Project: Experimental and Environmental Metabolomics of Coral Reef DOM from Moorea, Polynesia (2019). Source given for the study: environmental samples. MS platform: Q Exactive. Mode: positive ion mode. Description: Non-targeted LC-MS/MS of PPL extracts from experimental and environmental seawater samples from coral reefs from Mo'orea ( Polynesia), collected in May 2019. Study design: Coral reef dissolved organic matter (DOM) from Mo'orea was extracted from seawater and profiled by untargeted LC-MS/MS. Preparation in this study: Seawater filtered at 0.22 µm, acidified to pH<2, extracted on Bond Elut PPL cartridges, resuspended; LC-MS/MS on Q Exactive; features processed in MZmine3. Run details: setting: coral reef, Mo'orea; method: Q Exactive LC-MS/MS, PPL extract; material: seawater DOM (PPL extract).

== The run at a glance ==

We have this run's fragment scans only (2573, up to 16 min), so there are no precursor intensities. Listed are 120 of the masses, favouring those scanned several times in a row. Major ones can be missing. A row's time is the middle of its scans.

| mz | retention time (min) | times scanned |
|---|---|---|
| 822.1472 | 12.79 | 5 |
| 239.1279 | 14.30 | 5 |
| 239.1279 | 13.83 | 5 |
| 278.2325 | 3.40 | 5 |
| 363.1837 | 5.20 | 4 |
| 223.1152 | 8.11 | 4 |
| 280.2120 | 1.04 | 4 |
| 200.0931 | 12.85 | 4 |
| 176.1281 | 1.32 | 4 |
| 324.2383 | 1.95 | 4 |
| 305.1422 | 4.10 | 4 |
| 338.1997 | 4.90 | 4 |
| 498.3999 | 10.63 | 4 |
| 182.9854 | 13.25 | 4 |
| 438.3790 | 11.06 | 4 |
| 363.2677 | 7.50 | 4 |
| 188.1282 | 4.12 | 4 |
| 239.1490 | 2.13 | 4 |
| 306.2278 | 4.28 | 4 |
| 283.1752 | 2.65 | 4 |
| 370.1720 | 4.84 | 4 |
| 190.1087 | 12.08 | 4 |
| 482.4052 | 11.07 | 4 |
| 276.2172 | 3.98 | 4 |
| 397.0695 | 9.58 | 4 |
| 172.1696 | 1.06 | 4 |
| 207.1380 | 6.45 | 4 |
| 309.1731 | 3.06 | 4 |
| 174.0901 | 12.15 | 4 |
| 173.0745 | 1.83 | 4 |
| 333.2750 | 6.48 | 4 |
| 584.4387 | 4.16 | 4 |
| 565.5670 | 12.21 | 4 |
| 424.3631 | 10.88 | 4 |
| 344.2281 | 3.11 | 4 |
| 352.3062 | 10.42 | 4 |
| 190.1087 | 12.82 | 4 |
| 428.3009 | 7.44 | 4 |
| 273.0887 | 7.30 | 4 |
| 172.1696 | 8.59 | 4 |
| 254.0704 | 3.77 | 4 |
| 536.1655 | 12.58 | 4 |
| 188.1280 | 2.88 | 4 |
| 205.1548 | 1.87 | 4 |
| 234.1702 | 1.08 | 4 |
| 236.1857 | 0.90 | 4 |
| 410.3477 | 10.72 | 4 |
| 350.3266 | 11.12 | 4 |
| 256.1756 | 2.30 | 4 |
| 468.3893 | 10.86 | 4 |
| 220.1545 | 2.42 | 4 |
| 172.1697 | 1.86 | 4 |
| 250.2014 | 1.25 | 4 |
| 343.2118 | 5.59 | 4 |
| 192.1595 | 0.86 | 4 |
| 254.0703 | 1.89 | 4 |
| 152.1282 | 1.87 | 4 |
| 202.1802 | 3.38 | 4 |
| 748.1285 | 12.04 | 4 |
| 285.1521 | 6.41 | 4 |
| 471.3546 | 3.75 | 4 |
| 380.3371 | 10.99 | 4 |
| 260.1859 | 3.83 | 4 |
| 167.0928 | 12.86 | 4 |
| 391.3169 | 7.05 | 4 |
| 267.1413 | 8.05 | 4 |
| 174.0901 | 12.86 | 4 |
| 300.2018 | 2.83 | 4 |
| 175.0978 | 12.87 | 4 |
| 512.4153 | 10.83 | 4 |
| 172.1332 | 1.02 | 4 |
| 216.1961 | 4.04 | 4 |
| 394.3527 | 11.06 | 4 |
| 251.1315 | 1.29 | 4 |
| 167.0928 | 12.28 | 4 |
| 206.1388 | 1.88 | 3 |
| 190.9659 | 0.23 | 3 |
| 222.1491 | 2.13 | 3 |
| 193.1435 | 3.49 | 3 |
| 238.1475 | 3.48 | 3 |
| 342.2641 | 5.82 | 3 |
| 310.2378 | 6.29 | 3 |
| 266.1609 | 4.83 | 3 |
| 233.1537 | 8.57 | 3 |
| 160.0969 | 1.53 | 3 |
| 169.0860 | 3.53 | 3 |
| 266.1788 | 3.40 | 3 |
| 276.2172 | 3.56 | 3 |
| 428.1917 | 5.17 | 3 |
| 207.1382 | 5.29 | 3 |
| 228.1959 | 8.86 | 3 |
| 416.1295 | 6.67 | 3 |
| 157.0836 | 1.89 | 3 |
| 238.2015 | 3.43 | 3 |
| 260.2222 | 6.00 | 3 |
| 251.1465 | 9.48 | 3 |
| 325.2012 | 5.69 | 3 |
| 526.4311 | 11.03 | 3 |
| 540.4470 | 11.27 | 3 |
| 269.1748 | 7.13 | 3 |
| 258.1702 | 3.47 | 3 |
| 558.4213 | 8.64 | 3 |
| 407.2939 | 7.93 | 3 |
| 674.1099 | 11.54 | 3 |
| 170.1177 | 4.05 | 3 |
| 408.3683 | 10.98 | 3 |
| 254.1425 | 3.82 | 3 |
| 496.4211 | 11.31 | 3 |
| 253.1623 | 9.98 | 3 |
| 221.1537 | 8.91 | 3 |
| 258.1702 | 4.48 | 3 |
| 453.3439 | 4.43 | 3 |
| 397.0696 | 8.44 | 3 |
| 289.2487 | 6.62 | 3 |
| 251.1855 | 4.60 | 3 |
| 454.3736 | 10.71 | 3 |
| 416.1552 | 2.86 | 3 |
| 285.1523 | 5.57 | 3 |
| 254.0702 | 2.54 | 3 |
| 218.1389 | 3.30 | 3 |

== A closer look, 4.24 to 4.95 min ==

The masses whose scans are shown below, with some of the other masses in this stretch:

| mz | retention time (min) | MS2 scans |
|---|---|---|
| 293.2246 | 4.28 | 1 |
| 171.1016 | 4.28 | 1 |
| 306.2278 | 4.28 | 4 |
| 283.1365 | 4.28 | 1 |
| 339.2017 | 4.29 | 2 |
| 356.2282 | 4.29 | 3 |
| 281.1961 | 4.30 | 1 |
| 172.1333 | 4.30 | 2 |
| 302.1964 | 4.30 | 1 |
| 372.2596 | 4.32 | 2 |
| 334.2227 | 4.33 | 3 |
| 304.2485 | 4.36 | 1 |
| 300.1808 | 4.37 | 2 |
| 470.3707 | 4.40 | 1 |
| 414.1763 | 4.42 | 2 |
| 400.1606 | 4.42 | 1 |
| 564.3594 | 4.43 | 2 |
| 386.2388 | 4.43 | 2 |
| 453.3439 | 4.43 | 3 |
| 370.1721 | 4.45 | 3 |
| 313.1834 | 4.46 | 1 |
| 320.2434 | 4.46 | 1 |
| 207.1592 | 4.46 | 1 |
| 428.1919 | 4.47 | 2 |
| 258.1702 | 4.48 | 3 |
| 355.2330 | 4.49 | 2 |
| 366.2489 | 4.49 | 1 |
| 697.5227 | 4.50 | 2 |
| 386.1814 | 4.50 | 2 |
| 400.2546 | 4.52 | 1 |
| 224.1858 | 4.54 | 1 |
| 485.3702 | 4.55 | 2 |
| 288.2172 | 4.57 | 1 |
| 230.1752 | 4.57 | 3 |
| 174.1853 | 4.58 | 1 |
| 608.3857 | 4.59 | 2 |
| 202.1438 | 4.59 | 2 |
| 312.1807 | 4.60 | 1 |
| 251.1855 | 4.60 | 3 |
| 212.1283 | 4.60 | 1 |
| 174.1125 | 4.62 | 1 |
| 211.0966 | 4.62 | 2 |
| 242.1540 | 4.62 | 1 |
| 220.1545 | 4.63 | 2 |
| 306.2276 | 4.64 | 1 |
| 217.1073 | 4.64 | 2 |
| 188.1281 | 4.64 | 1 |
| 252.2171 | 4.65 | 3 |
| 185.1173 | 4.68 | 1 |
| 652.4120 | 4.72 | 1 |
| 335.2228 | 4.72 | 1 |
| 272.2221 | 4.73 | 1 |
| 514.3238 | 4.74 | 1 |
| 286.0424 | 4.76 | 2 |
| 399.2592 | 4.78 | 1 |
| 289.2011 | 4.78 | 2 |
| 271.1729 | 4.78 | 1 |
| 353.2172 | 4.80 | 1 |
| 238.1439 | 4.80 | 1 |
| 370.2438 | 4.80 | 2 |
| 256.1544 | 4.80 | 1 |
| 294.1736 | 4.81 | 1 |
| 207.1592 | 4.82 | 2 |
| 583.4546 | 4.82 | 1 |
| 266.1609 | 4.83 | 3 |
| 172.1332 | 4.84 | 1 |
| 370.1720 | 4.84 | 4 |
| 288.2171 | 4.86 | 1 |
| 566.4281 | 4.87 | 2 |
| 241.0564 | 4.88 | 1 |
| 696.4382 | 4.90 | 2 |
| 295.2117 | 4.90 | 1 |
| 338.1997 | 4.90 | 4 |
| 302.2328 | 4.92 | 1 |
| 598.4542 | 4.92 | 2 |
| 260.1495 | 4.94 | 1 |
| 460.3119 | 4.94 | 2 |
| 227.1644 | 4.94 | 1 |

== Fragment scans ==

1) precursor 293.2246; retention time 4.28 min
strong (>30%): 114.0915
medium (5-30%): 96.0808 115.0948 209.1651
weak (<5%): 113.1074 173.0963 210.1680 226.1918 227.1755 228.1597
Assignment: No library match. Formula: undetermined.

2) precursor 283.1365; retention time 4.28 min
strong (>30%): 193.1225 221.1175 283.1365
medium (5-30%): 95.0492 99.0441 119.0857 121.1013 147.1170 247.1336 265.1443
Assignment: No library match. Tentative formulas, best first: C15H23O3S+ 0.86. The first would be C15H22O3S as [M+H]+. Under C15H23O3S+: fragment formulas: 247.1336 C15H19O3+, 221.1175 C13H17O3+, 193.1225 C12H17O2+, 147.1170 C11H15+, 121.1013 C9H13+, 119.0857 C9H11+, 99.0441 C5H7O2+, 95.0492 C6H7O+.

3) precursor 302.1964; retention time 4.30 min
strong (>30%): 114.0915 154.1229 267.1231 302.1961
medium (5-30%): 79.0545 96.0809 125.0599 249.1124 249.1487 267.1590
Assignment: Best ion formula, uncertain: C15H28NO5+. (p = 0.52).
Peak assignments: m/z 302.1961 precursor; m/z 267.1590 C15H23O4+ loss of H2O + NH3; m/z 249.1487 C15H21O3+ loss of 2 H2O + NH3; m/z 154.1229 C9H16NO+ loss of C6H12O4; m/z 125.0599 C7H9O2+ loss of C8H19NO3; m/z 79.0545 C6H7+

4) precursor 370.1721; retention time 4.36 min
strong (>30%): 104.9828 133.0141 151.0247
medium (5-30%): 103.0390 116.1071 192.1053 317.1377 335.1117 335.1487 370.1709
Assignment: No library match. Formula: undetermined. Fragments with one fitting formula: 116.1071 C6H14NO+, 103.0390 C4H7O3+.

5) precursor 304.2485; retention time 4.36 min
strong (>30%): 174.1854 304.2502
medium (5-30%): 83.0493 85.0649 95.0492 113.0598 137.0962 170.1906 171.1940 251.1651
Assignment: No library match. Tentative formulas, best first: C16H34NO4+ 0.60. Under C16H34NO4+: assigned product ions: 174.1854 C10H24NO+, 170.1906 C11H24N+, 137.0962 C9H13O+, 113.0598 C6H9O2+, 95.0492 C6H7O+, 85.0649 C5H9O+, 83.0493 C5H7O+.

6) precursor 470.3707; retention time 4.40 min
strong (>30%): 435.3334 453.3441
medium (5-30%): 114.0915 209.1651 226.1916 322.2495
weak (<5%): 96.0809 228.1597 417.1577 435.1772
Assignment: [M+NH4]+ of C24H44N4O4; best candidate, uncertain: O=C1CCCCCNC(=O)CCCCCNC(=O)CCCCCNC(=O)CCCCCN1. (p = 0.62).
Structure candidates for C24H44N4O4 [M+NH4]+, most likely first: O=C1CCCCCNC(=O)CCCCCNC(=O)CCCCCNC(=O)CCCCCN1 (0.62); other (0.38)
Peak assignments: m/z 453.3441 C24H45N4O4+ loss of NH3; m/z 435.3334 C24H43N4O3+ loss of H2O + NH3; m/z 322.2495 C18H32N3O2+ loss of C6H16N2O2; m/z 228.1597 C12H22NO3+; m/z 226.1916 C12H24N3O+; m/z 209.1651 C12H21N2O+; m/z 114.0915 C6H12NO+; m/z 96.0809 C6H10N+

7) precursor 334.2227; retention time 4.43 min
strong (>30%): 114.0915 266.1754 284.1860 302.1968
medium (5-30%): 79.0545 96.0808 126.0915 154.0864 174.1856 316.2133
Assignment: C16H32NO6+; most likely C16H31NO6 as [M+H]+. No structure assigned. (p = 0.90).
Peak assignments: m/z 302.1968 C15H28NO5+ loss of CH4O; m/z 284.1860 C15H26NO4+; m/z 266.1754 C15H24NO3+; m/z 174.1856 C10H24NO+ loss of C6H8O5; m/z 154.0864 C8H12NO2+; m/z 126.0915 C7H12NO+; m/z 114.0915 C6H12NO+; m/z 96.0808 C6H10N+; m/z 79.0545 C6H7+

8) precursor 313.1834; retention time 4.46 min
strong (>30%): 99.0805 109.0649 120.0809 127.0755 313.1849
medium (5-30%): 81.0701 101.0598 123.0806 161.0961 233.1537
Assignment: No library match. Formula: undetermined. Fragments with one fitting formula: 127.0755 C7H11O2+, 123.0806 C8H11O+, 109.0649 C7H9O+, 101.0598 C5H9O2+, 99.0805 C6H11O+, 81.0701 C6H9+.

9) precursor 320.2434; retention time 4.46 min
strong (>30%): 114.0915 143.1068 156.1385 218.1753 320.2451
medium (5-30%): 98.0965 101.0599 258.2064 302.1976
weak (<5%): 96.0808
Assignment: Best ion formula, uncertain: C16H34NO5+. (p = 0.84).
Peak assignments: m/z 320.2451 precursor; m/z 258.2064 C14H28NO3+ loss of C2H6O2; m/z 218.1753 C11H24NO3+ loss of C5H10O2; m/z 156.1385 C9H18NO+ loss of C7H16O4; m/z 143.1068 C8H15O2+ loss of C8H19NO3; m/z 114.0915 C6H12NO+; m/z 101.0599 C5H9O2+; m/z 98.0965 C6H12N+; m/z 96.0808 C6H10N+

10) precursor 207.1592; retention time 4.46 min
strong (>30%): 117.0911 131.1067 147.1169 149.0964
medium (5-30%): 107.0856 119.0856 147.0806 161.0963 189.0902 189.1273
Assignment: C10H23O4+; most likely C10H22O4 as [M+H]+. No structure assigned. (p = 0.95). Class: Organooxygen compounds.
Peak assignments: m/z 131.1067 C7H15O2+ loss of C3H8O2; m/z 119.0856 C9H11+; m/z 117.0911 C6H13O2+ loss of C4H10O2; m/z 107.0856 C8H11+

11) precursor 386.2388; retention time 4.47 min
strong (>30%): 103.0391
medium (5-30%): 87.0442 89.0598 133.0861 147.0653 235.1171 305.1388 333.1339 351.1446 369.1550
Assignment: C16H36NO9+; most likely C16H32O9 as [M+NH4]+. No structure assigned. (p = 0.97).
Peak assignments: m/z 147.0653 C6H11O4+; m/z 133.0861 C6H13O3+; m/z 103.0391 C4H7O3+; m/z 89.0598 C4H9O2+; m/z 87.0442 C4H7O2+

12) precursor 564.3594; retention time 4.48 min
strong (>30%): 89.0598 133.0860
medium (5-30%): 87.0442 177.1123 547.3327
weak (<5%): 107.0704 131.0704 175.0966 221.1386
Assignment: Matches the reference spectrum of dodecaethylene glycol. Formula C24H50O13, ion [M+NH4]+, structure OCCOCCOCCOCCOCCOCCOCCOCCOCCOCCOCCOCCO. A positional isomer or stereoisomer could give the same spectrum.
Peak assignments: m/z 547.3327 C24H51O13+ loss of NH3; m/z 221.1386 C10H21O5+; m/z 177.1123 C8H17O4+; m/z 175.0966 C8H15O4+; m/z 133.0860 C6H13O3+; m/z 131.0704 C6H11O3+; m/z 89.0598 C4H9O2+; m/z 87.0442 C4H7O2+

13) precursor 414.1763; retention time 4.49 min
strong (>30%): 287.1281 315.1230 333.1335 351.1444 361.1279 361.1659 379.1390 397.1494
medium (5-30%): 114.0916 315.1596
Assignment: The ion is C19H28NO9+. (p = 1.00).
Peak assignments: m/z 397.1494 C19H25O9+ loss of NH3; m/z 379.1390 C19H23O8+ loss of H2O + NH3; m/z 361.1279 C19H21O7+ loss of 2 H2O + NH3; m/z 351.1444 C18H23O7+ loss of CH5NO2; m/z 333.1335 C18H21O6+; m/z 315.1230 C18H19O5+; m/z 287.1281 C17H19O4+

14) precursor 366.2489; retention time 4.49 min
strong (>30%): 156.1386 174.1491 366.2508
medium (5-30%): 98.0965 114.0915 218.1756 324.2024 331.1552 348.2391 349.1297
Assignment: C17H36NO7+; most likely C17H35NO7 as [M+H]+. No structure assigned. (p = 0.84).
Peak assignments: m/z 366.2508 precursor; m/z 348.2391 C17H34NO6+ loss of H2O; m/z 324.2024 C14H30NO7+ loss of C3H6; m/z 218.1756 C11H24NO3+ loss of C6H12O4; m/z 174.1491 C9H20NO2+ loss of C8H16O5; m/z 156.1386 C9H18NO+; m/z 114.0915 C6H12NO+; m/z 98.0965 C6H12N+

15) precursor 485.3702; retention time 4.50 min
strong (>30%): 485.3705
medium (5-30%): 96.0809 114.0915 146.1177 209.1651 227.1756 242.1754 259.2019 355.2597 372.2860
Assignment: C25H49N4O5+; most likely C25H48N4O5 as [M+H]+. No structure assigned. (p = 1.00).
Structure candidates for C25H48N4O5 [M+H]+, most likely first: COC(=O)CCCCCNC(=O)CCCCCNC(=O)CCCCCNC(=O)CCCCCN (in silico) (0.21); other (0.79)
Peak assignments: m/z 485.3705 precursor; m/z 372.2860 C19H38N3O4+ loss of C6H11NO; m/z 355.2597 C19H35N2O4+ loss of C6H14N2O; m/z 259.2019 C13H27N2O3+; m/z 242.1754 C13H24NO3+; m/z 227.1756 C12H23N2O2+; m/z 209.1651 C12H21N2O+; m/z 146.1177 C7H16NO2+; m/z 114.0915 C6H12NO+; m/z 96.0809 C6H10N+

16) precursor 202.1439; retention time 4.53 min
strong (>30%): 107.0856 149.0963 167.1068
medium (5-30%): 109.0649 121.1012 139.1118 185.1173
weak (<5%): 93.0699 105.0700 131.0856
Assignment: C10H20NO3+; most likely C10H16O3 as [M+NH4]+. No structure assigned. (p = 0.99).
Structure candidates for C10H16O3 [M+NH4]+, most likely first: CC(=O)CCCCC1CCC(=O)O1 (in silico) (0.17); CC(=O)CCC1CC(=O)OC1(C)C (0.03); 6,6-dimethyl-5-(2-oxopropyl)oxan-2-one, CC(=O)CC1CCC(=O)OC1(C)C (0.03); other (0.77)
Peak assignments: m/z 185.1173 C10H17O3+ loss of NH3; m/z 167.1068 C10H15O2+ loss of H2O + NH3; m/z 149.0963 C10H13O+ loss of 2 H2O + NH3; m/z 139.1118 C9H15O+ loss of CH5NO2; m/z 121.1012 C9H13+; m/z 109.0649 C7H9O+; m/z 107.0856 C8H11+

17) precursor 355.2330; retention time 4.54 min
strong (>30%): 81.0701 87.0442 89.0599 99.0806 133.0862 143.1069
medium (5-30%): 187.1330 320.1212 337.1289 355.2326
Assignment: C16H35O8+; most likely C16H34O8 as [M+H]+. No structure assigned. (p = 0.95).
Peak assignments: m/z 355.2326 precursor; m/z 187.1330 C10H19O3+; m/z 143.1069 C8H15O2+; m/z 133.0862 C6H13O3+; m/z 99.0806 C6H11O+; m/z 89.0599 C4H9O2+; m/z 87.0442 C4H7O2+; m/z 81.0701 C6H9+

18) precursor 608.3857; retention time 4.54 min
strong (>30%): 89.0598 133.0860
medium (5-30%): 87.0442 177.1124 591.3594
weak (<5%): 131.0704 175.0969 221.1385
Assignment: C26H54O14, [M+NH4]+: HO-PEG13-OH or an isomer (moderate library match). O(CCOCCOCCOCCOCCOCCO)CCOCCOCCOCCOCCOCCOCCO.
Peak assignments: m/z 221.1385 C10H21O5+; m/z 177.1124 C8H17O4+; m/z 133.0860 C6H13O3+; m/z 89.0598 C4H9O2+; m/z 87.0442 C4H7O2+

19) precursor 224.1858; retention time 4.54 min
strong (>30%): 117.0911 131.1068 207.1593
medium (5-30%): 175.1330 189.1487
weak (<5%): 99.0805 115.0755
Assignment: Appears at about the same time as scan 10, and together they fit one molecule, C10H22O4, as [M+H]+ there and [M+NH4]+ here. The ion is then C10H26NO4+.
Structure candidates for C10H22O4 [M+NH4]+, most likely first: COCC(C)OCC(C)OCC(C)O (0.08); 3-[3-(3-methoxypropoxy)propoxy]propan-1-ol, COCCCOCCCOCCCO (0.07); 1-[1-(2-methoxypropoxy)propan-2-yloxy]propan-2-ol, COC(C)COCC(C)OCC(C)O (0.07); 1-[2-(2-methoxypropoxy)propoxy]propan-2-ol, COC(C)COC(C)COCC(C)O (0.03); other (0.75)
Peak assignments: m/z 207.1593 C10H23O4+ loss of NH3; m/z 189.1487 C10H21O3+ loss of H2O + NH3; m/z 175.1330 C9H19O3+; m/z 131.1068 C7H15O2+; m/z 117.0911 C6H13O2+; m/z 99.0805 C6H11O+

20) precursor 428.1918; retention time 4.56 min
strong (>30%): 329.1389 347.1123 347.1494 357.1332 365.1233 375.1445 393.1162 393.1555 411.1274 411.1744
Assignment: C20H30NO9+; most likely C20H26O9 as [M+NH4]+. No structure assigned. (p = 0.98).
Peak assignments: m/z 393.1555 C20H25O8+ loss of H2O + NH3; m/z 375.1445 C20H23O7+ loss of 2 H2O + NH3; m/z 365.1233 C18H21O8+; m/z 357.1332 C20H21O6+; m/z 347.1494 C19H23O6+; m/z 347.1123 C18H19O7+; m/z 329.1389 C19H21O5+

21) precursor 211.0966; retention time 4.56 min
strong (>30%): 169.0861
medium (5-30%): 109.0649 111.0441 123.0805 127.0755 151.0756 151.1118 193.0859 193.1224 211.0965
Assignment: C11H15O4+; most likely C11H14O4 as [M+H]+. No structure assigned. (p = 0.83).
Peak assignments: m/z 211.0965 precursor; m/z 193.0859 C11H13O3+ loss of H2O; m/z 169.0861 C9H13O3+ loss of C2H2O; m/z 151.0756 C9H11O2+ loss of C2H4O2; m/z 127.0755 C7H11O2+ loss of C4H4O2; m/z 123.0805 C8H11O+ loss of C3H4O3; m/z 111.0441 C6H7O2+ loss of C5H8O2; m/z 109.0649 C7H9O+ loss of C4H6O3

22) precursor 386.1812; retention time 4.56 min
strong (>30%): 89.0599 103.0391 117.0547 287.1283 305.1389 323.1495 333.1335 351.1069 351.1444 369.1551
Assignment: The ion is C18H28NO8+. (p = 1.00).
Peak assignments: m/z 369.1551 C18H25O8+ loss of NH3; m/z 351.1444 C18H23O7+ loss of H2O + NH3; m/z 333.1335 C18H21O6+ loss of 2 H2O + NH3; m/z 323.1495 C17H23O6+ loss of CH5NO2; m/z 305.1389 C17H21O5+; m/z 287.1283 C17H19O4+; m/z 117.0547 C5H9O3+; m/z 103.0391 C4H7O3+; m/z 89.0599 C4H9O2+

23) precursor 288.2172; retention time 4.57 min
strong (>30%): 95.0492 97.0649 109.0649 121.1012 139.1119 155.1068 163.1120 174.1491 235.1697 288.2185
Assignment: The ion is C15H30NO4+. (p = 1.00).
Peak assignments: m/z 288.2185 precursor; m/z 235.1697 C15H23O2+ loss of 2 H2O + NH3; m/z 174.1491 C9H20NO2+ loss of C6H10O2; m/z 155.1068 C9H15O2+ loss of C6H15NO2; m/z 139.1119 C9H15O+ loss of C6H15NO3; m/z 121.1012 C9H13+; m/z 109.0649 C7H9O+; m/z 97.0649 C6H9O+ loss of C9H21NO3; m/z 95.0492 C6H7O+

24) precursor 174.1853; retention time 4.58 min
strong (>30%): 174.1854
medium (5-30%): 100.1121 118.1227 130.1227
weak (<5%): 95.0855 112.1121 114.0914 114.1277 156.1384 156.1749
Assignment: C10H24NO+; most likely C10H23NO as [M+H]+. No structure assigned. (p = 0.98). Class: Organonitrogen compounds.
Structure candidates for C10H23NO [M+H]+, most likely first: 2-(dibutylamino)ethanol, CCCCN(CCO)CCCC (0.44); other (0.56)
Peak assignments: m/z 174.1854 precursor; m/z 156.1749 C10H22N+ loss of H2O; m/z 130.1227 C7H16NO+ loss of C3H8; m/z 118.1227 C6H16NO+ loss of C4H8; m/z 114.1277 C7H16N+ loss of C3H8O; m/z 112.1121 C7H14N+; m/z 100.1121 C6H14N+ loss of C4H10O; m/z 95.0855 C7H11+

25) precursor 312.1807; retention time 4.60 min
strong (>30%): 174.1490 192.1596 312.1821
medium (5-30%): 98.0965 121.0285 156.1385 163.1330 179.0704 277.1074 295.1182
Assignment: The ion is C16H26NO5+. (p = 0.99).
Peak assignments: m/z 312.1821 precursor; m/z 192.1596 C9H22NO3+ loss of C7H4O2; m/z 179.0704 C10H11O3+ loss of C6H15NO2; m/z 174.1490 C9H20NO2+ loss of C7H6O3; m/z 163.1330 C8H19O3+ loss of C8H7NO2; m/z 156.1385 C9H18NO+ loss of C7H8O4; m/z 121.0285 C7H5O2+ loss of C9H21NO3; m/z 98.0965 C6H12N+

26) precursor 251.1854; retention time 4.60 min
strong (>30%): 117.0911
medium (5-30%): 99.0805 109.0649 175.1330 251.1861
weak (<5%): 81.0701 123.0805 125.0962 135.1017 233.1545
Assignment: C12H27O5+; most likely C12H26O5 as [M+H]+. No structure assigned. (p = 0.98). Class: Organooxygen compounds.
Structure candidates for C12H26O5 [M+H]+, most likely first: Tetrapropylene glycol, CC(O)COC(C)COC(C)COC(C)CO (0.16); 3-[3-[3-(3-hydroxypropoxy)propoxy]propoxy]propan-1-ol, OCCCOCCCOCCCOCCCO (0.07); CC(O)COC(C)COCC(C)OCC(C)O (0.06); CC(O)COCC(C)OC(C)COCC(C)O (0.04); other (0.67)
Peak assignments: m/z 251.1861 precursor; m/z 175.1330 C9H19O3+ loss of C3H8O2; m/z 135.1017 C6H15O3+ loss of C6H12O2; m/z 125.0962 C8H13O+; m/z 117.0911 C6H13O2+ loss of C6H14O3; m/z 109.0649 C7H9O+; m/z 99.0805 C6H11O+

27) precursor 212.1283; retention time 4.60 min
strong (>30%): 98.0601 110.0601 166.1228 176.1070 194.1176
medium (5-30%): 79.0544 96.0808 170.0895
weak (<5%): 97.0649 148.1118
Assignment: C11H18NO3+; most likely C11H17NO3 as [M+H]+. No structure assigned. (p = 0.91).
Peak assignments: m/z 194.1176 C11H16NO2+ loss of H2O; m/z 176.1070 C11H14NO+ loss of 2 H2O; m/z 166.1228 C10H16NO+ loss of CH2O2; m/z 148.1118 C10H14N+ loss of CH2O2 + H2O; m/z 110.0601 C6H8NO+ loss of C5H10O2; m/z 98.0601 C5H8NO+ loss of C6H10O2; m/z 97.0649 C6H9O+ loss of C5H9NO2; m/z 96.0808 C6H10N+ loss of C5H8O3; m/z 79.0544 C6H7+ loss of C5H11NO3

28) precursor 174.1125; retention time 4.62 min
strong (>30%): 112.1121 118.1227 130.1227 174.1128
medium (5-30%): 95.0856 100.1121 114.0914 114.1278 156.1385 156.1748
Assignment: The ion is C8H16NO3+. Possibly formed in the source. (p = 0.99).
Peak assignments: m/z 174.1128 precursor; m/z 130.1227 C7H16NO+ loss of CO2; m/z 118.1227 C6H16NO+ loss of C2O2; m/z 114.0914 C6H12NO+ loss of C2H4O2; m/z 112.1121 C7H14N+ loss of CH2O3; m/z 100.1121 C6H14N+ loss of C2H2O3; m/z 95.0856 C7H11+ loss of CH5NO3

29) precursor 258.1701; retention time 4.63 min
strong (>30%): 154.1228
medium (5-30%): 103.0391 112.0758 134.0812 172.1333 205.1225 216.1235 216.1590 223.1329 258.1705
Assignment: The ion is C13H24NO4+. (p = 0.95).
Peak assignments: m/z 258.1705 precursor; m/z 223.1329 C13H19O3+ loss of H2O + NH3; m/z 216.1590 C11H22NO3+ loss of C2H2O; m/z 216.1235 C10H18NO4+ loss of C3H6; m/z 205.1225 C13H17O2+ loss of 2 H2O + NH3; m/z 172.1333 C9H18NO2+ loss of C4H6O2; m/z 154.1228 C9H16NO+ loss of C4H8O3; m/z 134.0812 C5H12NO3+ loss of C8H12O; m/z 112.0758 C6H10NO+ loss of C7H14O3; m/z 103.0391 C4H7O3+ loss of C9H17NO

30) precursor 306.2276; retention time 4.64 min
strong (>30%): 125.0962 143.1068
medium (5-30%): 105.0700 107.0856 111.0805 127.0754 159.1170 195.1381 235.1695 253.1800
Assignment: C15H32NO5+; most likely C15H28O5 as [M+NH4]+. No structure assigned. (p = 0.98).
Peak assignments: m/z 253.1800 C15H25O3+ loss of 2 H2O + NH3; m/z 235.1695 C15H23O2+; m/z 195.1381 C12H19O2+; m/z 159.1170 C12H15+; m/z 143.1068 C8H15O2+ loss of C7H17NO3; m/z 127.0754 C7H11O2+; m/z 125.0962 C8H13O+; m/z 111.0805 C7H11O+; m/z 107.0856 C8H11+; m/z 105.0700 C8H9+

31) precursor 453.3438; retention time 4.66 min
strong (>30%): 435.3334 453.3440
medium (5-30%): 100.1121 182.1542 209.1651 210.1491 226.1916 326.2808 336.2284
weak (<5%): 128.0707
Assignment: This mass peaks at the same time as that of scan 6, and together they fit one molecule, C24H44N4O4, as [M+NH4]+ there and [M+H]+ here. That would make the ion C24H45N4O4+.
Peak assignments: m/z 453.3440 precursor; m/z 435.3334 C24H43N4O3+ loss of H2O; m/z 336.2284 C18H30N3O3+ loss of C6H15NO; m/z 326.2808 C18H36N3O2+ loss of C6H9NO2; m/z 226.1916 C12H24N3O+; m/z 210.1491 C12H20NO2+; m/z 209.1651 C12H21N2O+; m/z 182.1542 C11H20NO+; m/z 128.0707 C6H10NO2+; m/z 100.1121 C6H14N+

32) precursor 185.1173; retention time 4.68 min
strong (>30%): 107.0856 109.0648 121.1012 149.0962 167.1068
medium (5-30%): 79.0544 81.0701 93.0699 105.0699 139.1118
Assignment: C10H17O3+; most likely C10H16O3 as [M+H]+. No structure assigned. (p = 0.94).
Structure candidates for C10H16O3 [M+H]+, most likely first: 3-isopropenyl-6-oxoheptanoic acid, C=C(C)C(CCC(C)=O)CC(=O)O (0.16); CC(=O)CCCCC1CCC(=O)O1 (in silico) (0.08); other (0.76)
Peak assignments: m/z 167.1068 C10H15O2+ loss of H2O; m/z 149.0962 C10H13O+ loss of 2 H2O; m/z 139.1118 C9H15O+ loss of CH2O2; m/z 121.1012 C9H13+ loss of CH2O2 + H2O; m/z 109.0648 C7H9O+ loss of C3H8O2; m/z 107.0856 C8H11+ loss of C2H6O3; m/z 105.0699 C8H9+; m/z 93.0699 C7H9+ loss of C3H8O3; m/z 81.0701 C6H9+ loss of C4H8O3; m/z 79.0544 C6H7+ loss of C4H10O3

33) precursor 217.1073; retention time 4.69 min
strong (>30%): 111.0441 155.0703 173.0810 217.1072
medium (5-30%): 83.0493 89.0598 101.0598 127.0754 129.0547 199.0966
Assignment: The ion is C10H17O5+. (p = 0.99).
Peak assignments: m/z 217.1072 precursor; m/z 199.0966 C10H15O4+ loss of H2O; m/z 173.0810 C8H13O4+ loss of C2H4O; m/z 155.0703 C8H11O3+ loss of C2H6O2; m/z 129.0547 C6H9O3+ loss of C4H8O2; m/z 127.0754 C7H11O2+ loss of C3H6O3; m/z 111.0441 C6H7O2+ loss of C4H10O3; m/z 101.0598 C5H9O2+ loss of C5H8O3; m/z 89.0598 C4H9O2+ loss of C6H8O3; m/z 83.0493 C5H7O+ loss of C5H10O4

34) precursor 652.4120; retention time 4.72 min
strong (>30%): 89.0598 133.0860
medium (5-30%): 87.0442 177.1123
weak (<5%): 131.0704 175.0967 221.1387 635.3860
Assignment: Level 3: C28H58O15 | [M+NH4]+ | HO-PEG14-OH or isomer | OCCOCCOCCOCCOCCOCCOCCOCCOCCOCCOCCOCCOCCOCCO.
Peak assignments: m/z 635.3860 C28H59O15+ loss of NH3; m/z 221.1387 C10H21O5+; m/z 177.1123 C8H17O4+; m/z 175.0967 C8H15O4+; m/z 133.0860 C6H13O3+; m/z 131.0704 C6H11O3+; m/z 89.0598 C4H9O2+; m/z 87.0442 C4H7O2+

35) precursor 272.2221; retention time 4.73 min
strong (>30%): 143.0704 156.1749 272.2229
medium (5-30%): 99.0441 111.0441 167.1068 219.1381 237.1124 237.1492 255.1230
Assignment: C15H30NO3+; most likely C15H29NO3 as [M+H]+. No structure assigned. (p = 0.95).
Peak assignments: m/z 272.2229 precursor; m/z 156.1749 C10H22N+ loss of C5H8O3; m/z 143.0704 C7H11O3+ loss of C8H19N; m/z 111.0441 C6H7O2+; m/z 99.0441 C5H7O2+ loss of C10H23NO

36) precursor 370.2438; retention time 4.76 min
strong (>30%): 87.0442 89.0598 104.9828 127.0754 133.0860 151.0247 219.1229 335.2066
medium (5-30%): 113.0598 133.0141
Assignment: C16H36NO8+; most likely C16H32O8 as [M+NH4]+. No structure assigned. (p = 0.95).
Peak assignments: m/z 335.2066 C16H31O7+ loss of H2O + NH3; m/z 151.0247 C4H7O6+; m/z 133.0860 C6H13O3+; m/z 133.0141 C4H5O5+; m/z 127.0754 C7H11O2+; m/z 113.0598 C6H9O2+; m/z 104.9828 C2HO5+; m/z 89.0598 C4H9O2+; m/z 87.0442 C4H7O2+

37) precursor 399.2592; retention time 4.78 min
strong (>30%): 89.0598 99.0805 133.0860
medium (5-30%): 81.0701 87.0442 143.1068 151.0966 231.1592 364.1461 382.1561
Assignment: C18H39O9+; most likely C18H38O9 as [M+H]+. No structure assigned. (p = 0.93).
Peak assignments: m/z 151.0966 C6H15O4+; m/z 143.1068 C8H15O2+; m/z 133.0860 C6H13O3+; m/z 99.0805 C6H11O+; m/z 89.0598 C4H9O2+; m/z 87.0442 C4H7O2+; m/z 81.0701 C6H9+

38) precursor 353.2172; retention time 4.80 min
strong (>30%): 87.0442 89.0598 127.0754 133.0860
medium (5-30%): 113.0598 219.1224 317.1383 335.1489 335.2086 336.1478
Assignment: Appears at about the same time as scan 36, and together they fit one molecule, C16H32O8, as [M+NH4]+ there and [M+H]+ here. The ion is then C16H33O8+.
Peak assignments: m/z 219.1224 C10H19O5+ loss of C6H14O3; m/z 133.0860 C6H13O3+; m/z 127.0754 C7H11O2+; m/z 113.0598 C6H9O2+; m/z 89.0598 C4H9O2+; m/z 87.0442 C4H7O2+

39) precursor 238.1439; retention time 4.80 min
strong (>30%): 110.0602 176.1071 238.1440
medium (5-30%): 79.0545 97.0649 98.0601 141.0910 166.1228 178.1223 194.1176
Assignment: The ion is C13H20NO3+. (p = 0.99).
Peak assignments: m/z 238.1440 precursor; m/z 194.1176 C11H16NO2+ loss of C2H4O; m/z 178.1223 C11H16NO+ loss of C2H4O2; m/z 176.1071 C11H14NO+ loss of C2H6O2; m/z 166.1228 C10H16NO+ loss of C3H4O2; m/z 141.0910 C8H13O2+ loss of C5H7NO; m/z 110.0602 C6H8NO+ loss of C7H12O2; m/z 98.0601 C5H8NO+ loss of C8H12O2; m/z 97.0649 C6H9O+ loss of C7H11NO2; m/z 79.0545 C6H7+ loss of C7H13NO3

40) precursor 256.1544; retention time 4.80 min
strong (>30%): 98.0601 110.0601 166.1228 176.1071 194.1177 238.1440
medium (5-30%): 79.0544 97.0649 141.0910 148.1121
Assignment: C13H22NO4+; most likely C13H21NO4 as [M+H]+. No structure assigned. (p = 0.87).
Peak assignments: m/z 238.1440 C13H20NO3+ loss of H2O; m/z 194.1177 C11H16NO2+ loss of C2H6O2; m/z 176.1071 C11H14NO+; m/z 166.1228 C10H16NO+ loss of C3H6O3; m/z 148.1121 C10H14N+ loss of C3H8O4; m/z 141.0910 C8H13O2+ loss of C5H9NO2; m/z 110.0601 C6H8NO+ loss of C7H14O3; m/z 98.0601 C5H8NO+ loss of C8H14O3; m/z 97.0649 C6H9O+ loss of C7H13NO3; m/z 79.0544 C6H7+ loss of C7H15NO4

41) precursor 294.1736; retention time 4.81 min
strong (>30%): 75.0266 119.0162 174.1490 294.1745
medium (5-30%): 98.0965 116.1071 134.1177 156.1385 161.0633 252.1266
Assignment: Best ion formula, uncertain: C13H28NO4S+. (p = 0.75).
Peak assignments: m/z 294.1745 precursor; m/z 252.1266 C10H22NO4S+ loss of C3H6; m/z 174.1490 C9H20NO2+ loss of C4H8O2S; m/z 161.0633 C7H13O2S+ loss of C6H15NO2; m/z 156.1385 C9H18NO+ loss of C4H10O3S; m/z 134.1177 C6H16NO2+ loss of C7H12O2S; m/z 119.0162 C4H7O2S+ loss of C9H21NO2; m/z 116.1071 C6H14NO+ loss of C7H14O3S; m/z 98.0965 C6H12N+ loss of C7H16O4S; m/z 75.0266 C3H7S+

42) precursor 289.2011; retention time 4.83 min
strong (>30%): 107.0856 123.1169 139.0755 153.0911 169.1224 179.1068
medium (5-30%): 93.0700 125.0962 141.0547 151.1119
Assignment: C15H29O5+; most likely C15H28O5 as [M+H]+. No structure assigned. (p = 0.91).
Peak assignments: m/z 169.1224 C10H17O2+ loss of C5H12O3; m/z 153.0911 C9H13O2+; m/z 151.1119 C10H15O+; m/z 141.0547 C7H9O3+; m/z 139.0755 C8H11O2+; m/z 125.0962 C8H13O+ loss of C7H16O4; m/z 123.1169 C9H15+ loss of C6H14O5; m/z 107.0856 C8H11+; m/z 93.0700 C7H9+

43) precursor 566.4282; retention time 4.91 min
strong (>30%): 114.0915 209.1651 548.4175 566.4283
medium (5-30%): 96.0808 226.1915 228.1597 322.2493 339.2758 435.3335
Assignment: [M+H]+ of C30H55N5O5; best candidate, uncertain: O=C1CCCCCNC(=O)CCCCCNC(=O)CCCCCNC(=O)CCCCCNC(=O)CCCCCN1. (p = 0.58).
Structure candidates for C30H55N5O5 [M+H]+, most likely first: O=C1CCCCCNC(=O)CCCCCNC(=O)CCCCCNC(=O)CCCCCNC(=O)CCCCCN1 (0.58); other (0.42)
Peak assignments: m/z 566.4283 precursor; m/z 548.4175 C30H54N5O4+ loss of H2O; m/z 435.3335 C24H43N4O3+ loss of C6H13NO2; m/z 339.2758 C18H35N4O2+; m/z 322.2493 C18H32N3O2+; m/z 228.1597 C12H22NO3+; m/z 226.1915 C12H24N3O+; m/z 209.1651 C12H21N2O+; m/z 114.0915 C6H12NO+; m/z 96.0808 C6H10N+

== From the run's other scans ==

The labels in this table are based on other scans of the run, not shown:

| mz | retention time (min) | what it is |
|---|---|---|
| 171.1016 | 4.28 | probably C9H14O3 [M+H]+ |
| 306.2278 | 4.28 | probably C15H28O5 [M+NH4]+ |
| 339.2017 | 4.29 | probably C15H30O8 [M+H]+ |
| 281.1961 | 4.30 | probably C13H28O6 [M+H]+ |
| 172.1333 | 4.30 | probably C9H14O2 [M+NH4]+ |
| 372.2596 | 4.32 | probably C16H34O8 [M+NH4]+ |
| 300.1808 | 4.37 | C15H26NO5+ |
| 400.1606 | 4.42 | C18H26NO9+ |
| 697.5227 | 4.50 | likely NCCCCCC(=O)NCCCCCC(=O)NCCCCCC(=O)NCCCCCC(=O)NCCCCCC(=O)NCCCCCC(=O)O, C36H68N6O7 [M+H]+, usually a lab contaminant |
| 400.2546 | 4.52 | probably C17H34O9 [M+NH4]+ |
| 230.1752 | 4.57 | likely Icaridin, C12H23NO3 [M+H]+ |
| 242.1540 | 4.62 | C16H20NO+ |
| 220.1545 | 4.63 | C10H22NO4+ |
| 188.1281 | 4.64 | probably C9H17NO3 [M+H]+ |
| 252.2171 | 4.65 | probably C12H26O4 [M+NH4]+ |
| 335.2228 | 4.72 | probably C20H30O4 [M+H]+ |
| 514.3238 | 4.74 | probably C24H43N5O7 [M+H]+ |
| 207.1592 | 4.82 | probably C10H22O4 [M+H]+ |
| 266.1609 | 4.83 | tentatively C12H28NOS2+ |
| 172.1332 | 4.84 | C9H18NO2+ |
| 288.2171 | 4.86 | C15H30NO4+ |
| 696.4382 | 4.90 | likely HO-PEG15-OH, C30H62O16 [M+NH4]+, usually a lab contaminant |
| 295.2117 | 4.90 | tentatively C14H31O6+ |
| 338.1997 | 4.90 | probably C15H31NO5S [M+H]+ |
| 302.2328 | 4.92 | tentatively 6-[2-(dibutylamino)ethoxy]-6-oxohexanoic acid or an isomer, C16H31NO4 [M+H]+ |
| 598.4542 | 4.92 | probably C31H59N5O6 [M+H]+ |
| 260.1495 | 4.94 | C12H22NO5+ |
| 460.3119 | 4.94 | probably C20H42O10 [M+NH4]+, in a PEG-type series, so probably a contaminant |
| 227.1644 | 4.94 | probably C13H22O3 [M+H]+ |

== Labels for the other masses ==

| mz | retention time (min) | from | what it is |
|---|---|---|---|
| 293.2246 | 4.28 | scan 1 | unlabelled |
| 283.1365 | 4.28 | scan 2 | unlabelled |
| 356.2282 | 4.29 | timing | probably [M+NH4]+ of the molecule that gives 339.2017 (C15H30O8) |
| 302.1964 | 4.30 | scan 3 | tentatively C15H28NO5+ |
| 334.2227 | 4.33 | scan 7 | probably C16H31NO6 [M+H]+ |
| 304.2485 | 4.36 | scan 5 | unlabelled |
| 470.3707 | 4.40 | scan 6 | tentatively O=C1CCCCCNC(=O)CCCCCNC(=O)CCCCCNC(=O)CCCCCN1, C24H44N4O4 [M+NH4]+, usually a lab contaminant |
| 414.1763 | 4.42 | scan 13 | C19H28NO9+ |
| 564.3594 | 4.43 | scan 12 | putatively dodecaethylene glycol, C24H50O13 [M+NH4]+, usually a lab contaminant |
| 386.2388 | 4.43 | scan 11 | probably C16H32O9 [M+NH4]+ |
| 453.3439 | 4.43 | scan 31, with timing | probably [M+H]+ of the molecule that gives 470.3707 (tentatively O=C1CCCCCNC(=O)CCCCCNC(=O)CCCCCNC(=O)CCCCCN1), usually a lab contaminant |
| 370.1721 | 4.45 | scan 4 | unlabelled |
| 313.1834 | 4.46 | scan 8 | unlabelled |
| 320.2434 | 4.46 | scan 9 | tentatively C16H34NO5+ |
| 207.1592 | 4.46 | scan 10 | probably C10H22O4 [M+H]+ |
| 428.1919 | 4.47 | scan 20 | probably C20H26O9 [M+NH4]+ |
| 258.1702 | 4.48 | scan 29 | C13H24NO4+ |
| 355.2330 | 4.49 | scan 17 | probably C16H34O8 [M+H]+, in a PEG-type series, so probably a contaminant |
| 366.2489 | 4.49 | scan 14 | probably C17H35NO7 [M+H]+ |
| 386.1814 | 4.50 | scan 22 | C18H28NO8+ |
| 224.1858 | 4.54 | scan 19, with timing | probably [M+NH4]+ of the molecule that gives 207.1592 (C10H22O4) |
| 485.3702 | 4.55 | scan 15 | probably C25H48N4O5 [M+H]+ |
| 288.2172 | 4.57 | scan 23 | C15H30NO4+ |
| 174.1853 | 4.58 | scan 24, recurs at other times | probably C10H23NO [M+H]+ (perhaps background, or a peak's tail) |
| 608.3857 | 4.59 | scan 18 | tentatively HO-PEG13-OH or an isomer, C26H54O14 [M+NH4]+, usually a lab contaminant |
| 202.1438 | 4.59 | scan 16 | probably C10H16O3 [M+NH4]+ |
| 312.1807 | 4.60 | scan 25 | C16H26NO5+ |
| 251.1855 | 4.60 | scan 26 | probably C12H26O5 [M+H]+ |
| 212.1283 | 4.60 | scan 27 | probably C11H17NO3 [M+H]+ |
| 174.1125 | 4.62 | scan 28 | C8H16NO3+ |
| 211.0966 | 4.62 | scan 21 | probably C11H14O4 [M+H]+ |
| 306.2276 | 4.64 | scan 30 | probably C15H28O5 [M+NH4]+ |
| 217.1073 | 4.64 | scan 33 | C10H17O5+ |
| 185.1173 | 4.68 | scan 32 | probably C10H16O3 [M+H]+ |
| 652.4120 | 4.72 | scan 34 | tentatively HO-PEG14-OH or an isomer, C28H58O15 [M+NH4]+, usually a lab contaminant |
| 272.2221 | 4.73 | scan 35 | probably C15H29NO3 [M+H]+ |
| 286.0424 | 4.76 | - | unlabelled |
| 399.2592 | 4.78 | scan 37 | probably C18H38O9 [M+H]+, in a PEG-type series, so probably a contaminant |
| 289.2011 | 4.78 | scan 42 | probably C15H28O5 [M+H]+ |
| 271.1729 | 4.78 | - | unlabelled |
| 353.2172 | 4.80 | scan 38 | probably C16H32O8 [M+H]+ |
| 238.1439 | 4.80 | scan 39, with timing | probably [M+H-H2O]+ of the molecule that gives 256.1544 (C13H21NO4) |
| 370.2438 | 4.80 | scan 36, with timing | probably [M+NH4]+ of the molecule that gives 353.2172 (C16H32O8) |
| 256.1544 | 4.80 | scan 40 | probably C13H21NO4 [M+H]+ |
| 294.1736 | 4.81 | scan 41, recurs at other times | tentatively C13H28NO4S+ (perhaps background, or a peak's tail) |
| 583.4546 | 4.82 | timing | probably [M+NH4]+ of the molecule that gives 566.4281 (C30H55N5O5), usually a lab contaminant |
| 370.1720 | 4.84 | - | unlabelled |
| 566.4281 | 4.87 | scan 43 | tentatively O=C1CCCCCNC(=O)CCCCCNC(=O)CCCCCNC(=O)CCCCCNC(=O)CCCCCN1, C30H55N5O5 [M+H]+, usually a lab contaminant |
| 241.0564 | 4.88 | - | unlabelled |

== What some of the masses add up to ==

- At 4.29 min, 2 masses probably come from one molecule, C15H30O8: 339.2017 [M+H]+ and 356.2282 [M+NH4]+.
- At 4.40 min, 2 masses probably come from one molecule, tentatively O=C1CCCCCNC(=O)CCCCCNC(=O)CCCCCNC(=O)CCCCCN1 (C24H44N4O4), usually a lab contaminant: 470.3707 [M+NH4]+ and 453.3439 [M+H]+.
- At 4.46 min, 2 masses probably come from one molecule, C10H22O4: 207.1592 [M+H]+ and 224.1858 [M+NH4]+.
- At 4.80 min, 2 masses probably come from one molecule, C16H32O8: 353.2172 [M+H]+ and 370.2438 [M+NH4]+.
- At 4.80 min, 2 masses probably come from one molecule, C13H21NO4: 256.1544 [M+H]+ and 238.1439 [M+H-H2O]+.
- At 4.87 min, 2 masses probably come from one molecule, tentatively O=C1CCCCCNC(=O)CCCCCNC(=O)CCCCCNC(=O)CCCCCNC(=O)CCCCCN1 (C30H55N5O5), usually a lab contaminant: 566.4281 [M+H]+ and 583.4546 [M+NH4]+.